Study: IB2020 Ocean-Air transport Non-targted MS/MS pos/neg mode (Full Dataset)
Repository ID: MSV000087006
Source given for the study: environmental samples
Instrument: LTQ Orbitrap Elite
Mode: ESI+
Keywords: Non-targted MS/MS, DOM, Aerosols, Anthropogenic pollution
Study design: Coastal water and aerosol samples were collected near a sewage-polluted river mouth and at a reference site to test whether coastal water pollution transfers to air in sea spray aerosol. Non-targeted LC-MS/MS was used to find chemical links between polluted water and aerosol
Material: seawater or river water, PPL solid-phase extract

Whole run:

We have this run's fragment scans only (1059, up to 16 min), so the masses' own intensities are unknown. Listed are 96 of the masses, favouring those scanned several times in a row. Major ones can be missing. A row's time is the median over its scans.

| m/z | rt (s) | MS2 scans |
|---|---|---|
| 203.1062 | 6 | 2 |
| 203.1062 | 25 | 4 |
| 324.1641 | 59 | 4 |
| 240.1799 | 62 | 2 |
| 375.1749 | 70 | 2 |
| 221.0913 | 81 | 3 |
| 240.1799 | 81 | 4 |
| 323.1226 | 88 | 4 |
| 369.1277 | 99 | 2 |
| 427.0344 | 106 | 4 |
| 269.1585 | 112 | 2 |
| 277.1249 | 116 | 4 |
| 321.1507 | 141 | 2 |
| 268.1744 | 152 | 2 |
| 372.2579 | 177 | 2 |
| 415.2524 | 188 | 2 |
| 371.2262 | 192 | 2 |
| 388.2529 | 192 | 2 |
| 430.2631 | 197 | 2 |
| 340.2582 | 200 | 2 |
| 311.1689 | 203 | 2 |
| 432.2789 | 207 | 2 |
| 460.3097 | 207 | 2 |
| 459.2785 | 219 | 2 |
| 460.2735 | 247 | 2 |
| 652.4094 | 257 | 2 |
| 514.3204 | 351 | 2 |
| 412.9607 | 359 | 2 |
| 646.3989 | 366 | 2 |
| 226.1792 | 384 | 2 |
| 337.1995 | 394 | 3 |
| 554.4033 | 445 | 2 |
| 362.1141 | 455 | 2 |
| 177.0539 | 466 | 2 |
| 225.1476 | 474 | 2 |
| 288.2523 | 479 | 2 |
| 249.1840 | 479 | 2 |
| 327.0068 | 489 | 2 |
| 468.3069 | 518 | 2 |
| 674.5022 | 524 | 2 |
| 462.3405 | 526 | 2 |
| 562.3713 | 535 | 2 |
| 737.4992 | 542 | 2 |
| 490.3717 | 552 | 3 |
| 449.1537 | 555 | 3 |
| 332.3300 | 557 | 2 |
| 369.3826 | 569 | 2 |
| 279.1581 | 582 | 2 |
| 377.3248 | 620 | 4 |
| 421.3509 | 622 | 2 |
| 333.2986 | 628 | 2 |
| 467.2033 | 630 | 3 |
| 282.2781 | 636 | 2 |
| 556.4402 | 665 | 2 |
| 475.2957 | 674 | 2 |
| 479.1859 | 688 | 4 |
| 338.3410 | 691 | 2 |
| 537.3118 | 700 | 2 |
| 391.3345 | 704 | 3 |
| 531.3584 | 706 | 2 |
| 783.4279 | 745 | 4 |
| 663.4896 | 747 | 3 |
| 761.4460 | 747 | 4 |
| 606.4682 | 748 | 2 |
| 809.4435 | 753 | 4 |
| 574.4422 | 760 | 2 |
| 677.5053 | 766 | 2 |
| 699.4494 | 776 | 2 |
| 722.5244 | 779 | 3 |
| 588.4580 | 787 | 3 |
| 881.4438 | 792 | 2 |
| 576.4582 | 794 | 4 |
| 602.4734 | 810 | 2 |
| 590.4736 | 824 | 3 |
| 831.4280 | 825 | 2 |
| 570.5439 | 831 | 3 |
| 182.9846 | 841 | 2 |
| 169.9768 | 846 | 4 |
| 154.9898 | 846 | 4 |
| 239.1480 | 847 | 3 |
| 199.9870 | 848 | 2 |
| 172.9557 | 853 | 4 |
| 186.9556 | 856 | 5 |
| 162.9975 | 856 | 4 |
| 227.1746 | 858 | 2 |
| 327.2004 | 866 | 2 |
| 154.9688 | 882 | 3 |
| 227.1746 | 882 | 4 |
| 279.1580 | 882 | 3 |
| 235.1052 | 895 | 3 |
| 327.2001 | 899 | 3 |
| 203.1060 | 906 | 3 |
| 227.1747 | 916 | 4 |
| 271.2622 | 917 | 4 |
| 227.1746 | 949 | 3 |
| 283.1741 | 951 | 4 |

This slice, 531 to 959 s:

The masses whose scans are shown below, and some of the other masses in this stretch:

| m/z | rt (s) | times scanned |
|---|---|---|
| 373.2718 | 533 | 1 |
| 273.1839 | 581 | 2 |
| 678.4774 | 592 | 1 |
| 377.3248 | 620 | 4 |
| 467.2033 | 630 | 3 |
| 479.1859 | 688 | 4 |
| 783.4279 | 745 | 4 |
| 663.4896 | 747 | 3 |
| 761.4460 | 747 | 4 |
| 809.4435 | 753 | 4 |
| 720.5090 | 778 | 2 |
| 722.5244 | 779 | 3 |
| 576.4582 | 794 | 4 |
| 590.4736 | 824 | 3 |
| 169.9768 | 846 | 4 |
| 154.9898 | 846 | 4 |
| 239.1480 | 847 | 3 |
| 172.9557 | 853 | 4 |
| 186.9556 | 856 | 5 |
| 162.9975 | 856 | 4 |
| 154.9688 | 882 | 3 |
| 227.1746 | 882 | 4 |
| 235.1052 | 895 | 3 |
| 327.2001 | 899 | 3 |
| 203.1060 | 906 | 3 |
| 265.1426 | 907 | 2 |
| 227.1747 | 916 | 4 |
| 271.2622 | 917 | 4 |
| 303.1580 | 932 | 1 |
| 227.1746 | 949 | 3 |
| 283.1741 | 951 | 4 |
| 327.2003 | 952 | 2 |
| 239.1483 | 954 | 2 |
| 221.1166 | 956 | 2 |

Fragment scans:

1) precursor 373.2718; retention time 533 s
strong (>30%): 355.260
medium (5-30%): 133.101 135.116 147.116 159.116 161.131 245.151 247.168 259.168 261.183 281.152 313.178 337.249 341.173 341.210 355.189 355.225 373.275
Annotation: Ion formula probably C24H37O3+.
Peak assignments:
- 133.101 = C10H13+
- 135.116 = C10H15+
- 147.116 = C11H15+
- 159.116 = C12H15+
- 161.131 = C12H17+
- 245.151 = C16H21O2+
- 247.168 = C16H23O2+
- 259.168 = C17H23O2+
- 261.183 = C17H25O2+
- 337.249 = C24H33O+
- 355.260 = C24H35O2+
- 373.275 = C24H37O3+ precursor

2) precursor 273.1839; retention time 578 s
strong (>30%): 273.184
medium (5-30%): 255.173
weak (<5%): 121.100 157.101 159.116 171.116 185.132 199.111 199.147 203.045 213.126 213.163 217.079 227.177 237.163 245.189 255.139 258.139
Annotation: The ion is C18H25O2+.
Peak assignments:
- 121.100 = C9H13+
- 157.101 = C12H13+
- 159.116 = C12H15+
- 171.116 = C13H15+
- 185.132 = C14H17+
- 199.111 = C14H15O+
- 199.147 = C15H19+
- 213.126 = C15H17O+
- 213.163 = C16H21+
- 227.177 = C17H23+
- 245.189 = C17H25O+
- 255.173 = C18H23O+
- 273.184 = C18H25O2+ precursor

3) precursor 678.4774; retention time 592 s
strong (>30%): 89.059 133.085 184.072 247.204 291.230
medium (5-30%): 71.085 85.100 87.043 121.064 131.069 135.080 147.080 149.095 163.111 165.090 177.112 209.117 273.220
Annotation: The ion is best explained as C35H68NO11+.
Peak assignments:
- 71.085 = C5H11+
- 85.100 = C6H13+
- 87.043 = C4H7O2+
- 89.059 = C4H9O2+
- 121.064 = C8H9O+
- 131.069 = C6H11O3+
- 133.085 = C6H13O3+
- 135.080 = C9H11O+
- 147.080 = C10H11O+
- 149.095 = C10H13O+
- 163.111 = C11H15O+
- 165.090 = C10H13O2+
- 177.112 = C8H17O4+
- 209.117 = C12H17O3+
- 247.204 = C17H27O+
- 273.220 = C19H29O+
- 291.230 = C19H31O2+

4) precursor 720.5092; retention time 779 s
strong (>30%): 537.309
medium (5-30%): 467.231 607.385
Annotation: Candidate ion formulas, none certain: C45H71NO4P+ 0.13. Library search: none.

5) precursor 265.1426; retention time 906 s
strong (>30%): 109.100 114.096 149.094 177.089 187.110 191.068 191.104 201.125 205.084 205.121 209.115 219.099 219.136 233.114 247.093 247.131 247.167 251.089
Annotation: Losses from the precursor: H2O to 247.131, CH2O2 to 219.136, C2H4O2 to 205.121, CH2O2 + H2O to 201.125. Candidate ion formulas, none certain: C15H21O4+ 0.60. Under C15H21O4+: fragment formulas: 247.131 C15H19O3+, 219.136 C14H19O2+, 209.115 C12H17O3+, 205.121 C13H17O2+, 205.084 C12H13O3+, 201.125 C14H17O+, 187.110 C13H15O+, 177.089 C11H13O2+, 109.100 C8H13+. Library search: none.

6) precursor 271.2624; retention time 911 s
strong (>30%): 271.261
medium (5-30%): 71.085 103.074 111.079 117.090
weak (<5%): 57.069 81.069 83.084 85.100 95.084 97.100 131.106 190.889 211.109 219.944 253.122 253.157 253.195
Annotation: Likely formula C17H34O2 ([M+H]+, ion C17H35O2+). Class: Fatty Acyls.
Peak assignments:
- 57.069 = C4H9+
- 71.085 = C5H11+
- 81.069 = C6H9+
- 83.084 = C6H11+
- 85.100 = C6H13+
- 95.084 = C7H11+
- 97.100 = C7H13+
- 103.074 = C5H11O2+
- 111.079 = C7H11O+
- 117.090 = C6H13O2+
- 131.106 = C7H15O2+
- 271.261 = C17H35O2+ precursor
Possible structures for C17H34O2 [M+H]+ (probability):
- Methyl hexadecanoate, CCCCCCCCCCCCCCCC(=O)OC: 7%
- Ethyl pentadecanoate, CCCCCCCCCCCCCCC(=O)OCC: 5%
- 8,14-dimethylpentadecanoic acid, CC(C)CCCCCC(C)CCCCCCC(=O)O: 4%
- something else: 84%

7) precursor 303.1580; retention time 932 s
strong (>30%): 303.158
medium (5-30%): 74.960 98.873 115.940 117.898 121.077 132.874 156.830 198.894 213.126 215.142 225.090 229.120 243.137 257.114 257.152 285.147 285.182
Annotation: The ion is C18H23O4+.

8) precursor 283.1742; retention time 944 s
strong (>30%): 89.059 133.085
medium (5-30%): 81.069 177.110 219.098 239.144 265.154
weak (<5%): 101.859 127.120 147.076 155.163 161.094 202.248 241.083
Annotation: Candidate ion formulas, none certain: C12H27O7+ 0.76. The first would be C12H26O7 as [M+H]+. Under C12H27O7+: peaks explained: 177.110 C8H17O4+, 133.085 C6H13O3+, 89.059 C4H9O2+, 81.069 C6H9+. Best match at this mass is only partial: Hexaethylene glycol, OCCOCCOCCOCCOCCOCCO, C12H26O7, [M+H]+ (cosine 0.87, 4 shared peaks).

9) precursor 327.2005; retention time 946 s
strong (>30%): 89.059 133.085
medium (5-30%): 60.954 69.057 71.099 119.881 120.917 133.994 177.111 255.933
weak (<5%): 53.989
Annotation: [M+H]+ of C14H30O8; best candidate, uncertain: heptaethylene glycol, OCCOCCOCCOCCOCCOCCOCCO. Class: Organooxygen compounds.
Peak assignments:
- 89.059 = C4H9O2+
- 133.085 = C6H13O3+
- 177.111 = C8H17O4+
Possible structures for C14H30O8 [M+H]+ (probability):
- heptaethylene glycol, OCCOCCOCCOCCOCCOCCOCCO: 54%
- something else: 46%

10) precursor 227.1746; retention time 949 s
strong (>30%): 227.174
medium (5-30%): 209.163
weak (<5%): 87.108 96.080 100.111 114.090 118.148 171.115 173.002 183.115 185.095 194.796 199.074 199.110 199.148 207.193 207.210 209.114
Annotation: The ion is C12H23N2O2+. This scan alone may not settle the call.
Peak assignments:
- 96.080 = C6H10N+
- 100.111 = C6H14N+
- 114.090 = C6H12NO+
- 209.163 = C12H21N2O+
- 227.174 = C12H23N2O2+ precursor

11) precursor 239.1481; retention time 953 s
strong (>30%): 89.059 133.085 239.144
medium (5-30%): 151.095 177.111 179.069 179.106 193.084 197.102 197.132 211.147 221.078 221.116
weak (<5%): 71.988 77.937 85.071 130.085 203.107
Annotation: Small ions: 151.095 C6H15O4+, 133.085 C6H13O3+, 89.059 C4H9O2+. Often a marker: 133.085 (polyethylene glycol unit), 89.059 (polyethylene glycol unit); isomers are possible. Candidate ion formulas, none certain: C10H23O6+ 0.50. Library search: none.

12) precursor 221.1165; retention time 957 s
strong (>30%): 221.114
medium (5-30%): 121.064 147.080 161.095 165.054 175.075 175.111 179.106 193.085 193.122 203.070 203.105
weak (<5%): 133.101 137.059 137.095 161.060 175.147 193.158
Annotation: Losses from the precursor: H2O to 203.105, C2H2O to 179.106, C4H8 to 165.054, C2H4O2 to 161.095. Candidate ion formulas, none certain: C13H17O3+ 0.92. Under C13H17O3+: peaks explained: 203.105 C13H15O2+, 193.085 C11H13O3+, 179.106 C11H15O2+, 175.111 C12H15O+, 175.075 C11H11O2+, 165.054 C9H9O3+, 161.095 C11H13O+, 147.080 C10H11O+, 137.095 C9H13O+, 137.059 C8H9O2+, 133.101 C10H13+, 121.064 C8H9O+. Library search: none.

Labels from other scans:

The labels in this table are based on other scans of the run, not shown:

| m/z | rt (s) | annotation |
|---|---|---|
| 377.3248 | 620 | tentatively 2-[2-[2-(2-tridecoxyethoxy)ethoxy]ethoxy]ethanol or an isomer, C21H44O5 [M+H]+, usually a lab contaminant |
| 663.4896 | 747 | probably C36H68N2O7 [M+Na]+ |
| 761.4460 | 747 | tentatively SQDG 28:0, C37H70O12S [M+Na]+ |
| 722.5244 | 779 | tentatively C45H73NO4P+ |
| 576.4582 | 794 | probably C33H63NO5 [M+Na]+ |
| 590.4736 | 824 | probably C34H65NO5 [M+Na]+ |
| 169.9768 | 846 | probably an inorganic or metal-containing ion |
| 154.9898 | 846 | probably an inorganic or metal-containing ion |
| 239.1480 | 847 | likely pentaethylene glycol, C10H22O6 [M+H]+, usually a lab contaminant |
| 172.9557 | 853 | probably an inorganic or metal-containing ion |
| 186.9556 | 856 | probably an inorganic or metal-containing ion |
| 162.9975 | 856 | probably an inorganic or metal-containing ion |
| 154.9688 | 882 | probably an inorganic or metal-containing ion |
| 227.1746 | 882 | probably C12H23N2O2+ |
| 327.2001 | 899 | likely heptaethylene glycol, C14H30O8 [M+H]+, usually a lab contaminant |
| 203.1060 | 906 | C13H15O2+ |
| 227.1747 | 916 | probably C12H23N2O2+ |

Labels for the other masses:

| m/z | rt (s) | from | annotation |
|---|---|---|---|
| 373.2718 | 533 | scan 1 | tentatively C24H37O3+ |
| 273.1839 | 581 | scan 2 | C18H25O2+ |
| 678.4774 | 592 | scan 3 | C35H68NO11+ |
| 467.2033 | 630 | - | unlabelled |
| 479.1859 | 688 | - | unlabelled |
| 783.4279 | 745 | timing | probably [M+2Na-H]+ of the molecule that gives 761.4460 (tentatively SQDG 28:0) |
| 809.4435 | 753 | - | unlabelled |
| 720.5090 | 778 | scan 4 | unlabelled |
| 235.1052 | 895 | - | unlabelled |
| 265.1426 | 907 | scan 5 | unlabelled |
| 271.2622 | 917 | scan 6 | probably C17H34O2 [M+H]+ |
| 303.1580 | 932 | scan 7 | probably C18H23O4+ |
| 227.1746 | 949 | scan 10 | probably C12H23N2O2+ |
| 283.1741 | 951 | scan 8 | unlabelled |
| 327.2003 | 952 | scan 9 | tentatively heptaethylene glycol, C14H30O8 [M+H]+, usually a lab contaminant |
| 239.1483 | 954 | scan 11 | unlabelled |
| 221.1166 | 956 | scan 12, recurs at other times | unlabelled (perhaps background, or a peak's tail) |

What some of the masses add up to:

- At 747 s, 2 masses probably come from one molecule, tentatively SQDG 28:0 (C37H70O12S): 761.4460 [M+Na]+ and 783.4279 [M+2Na-H]+.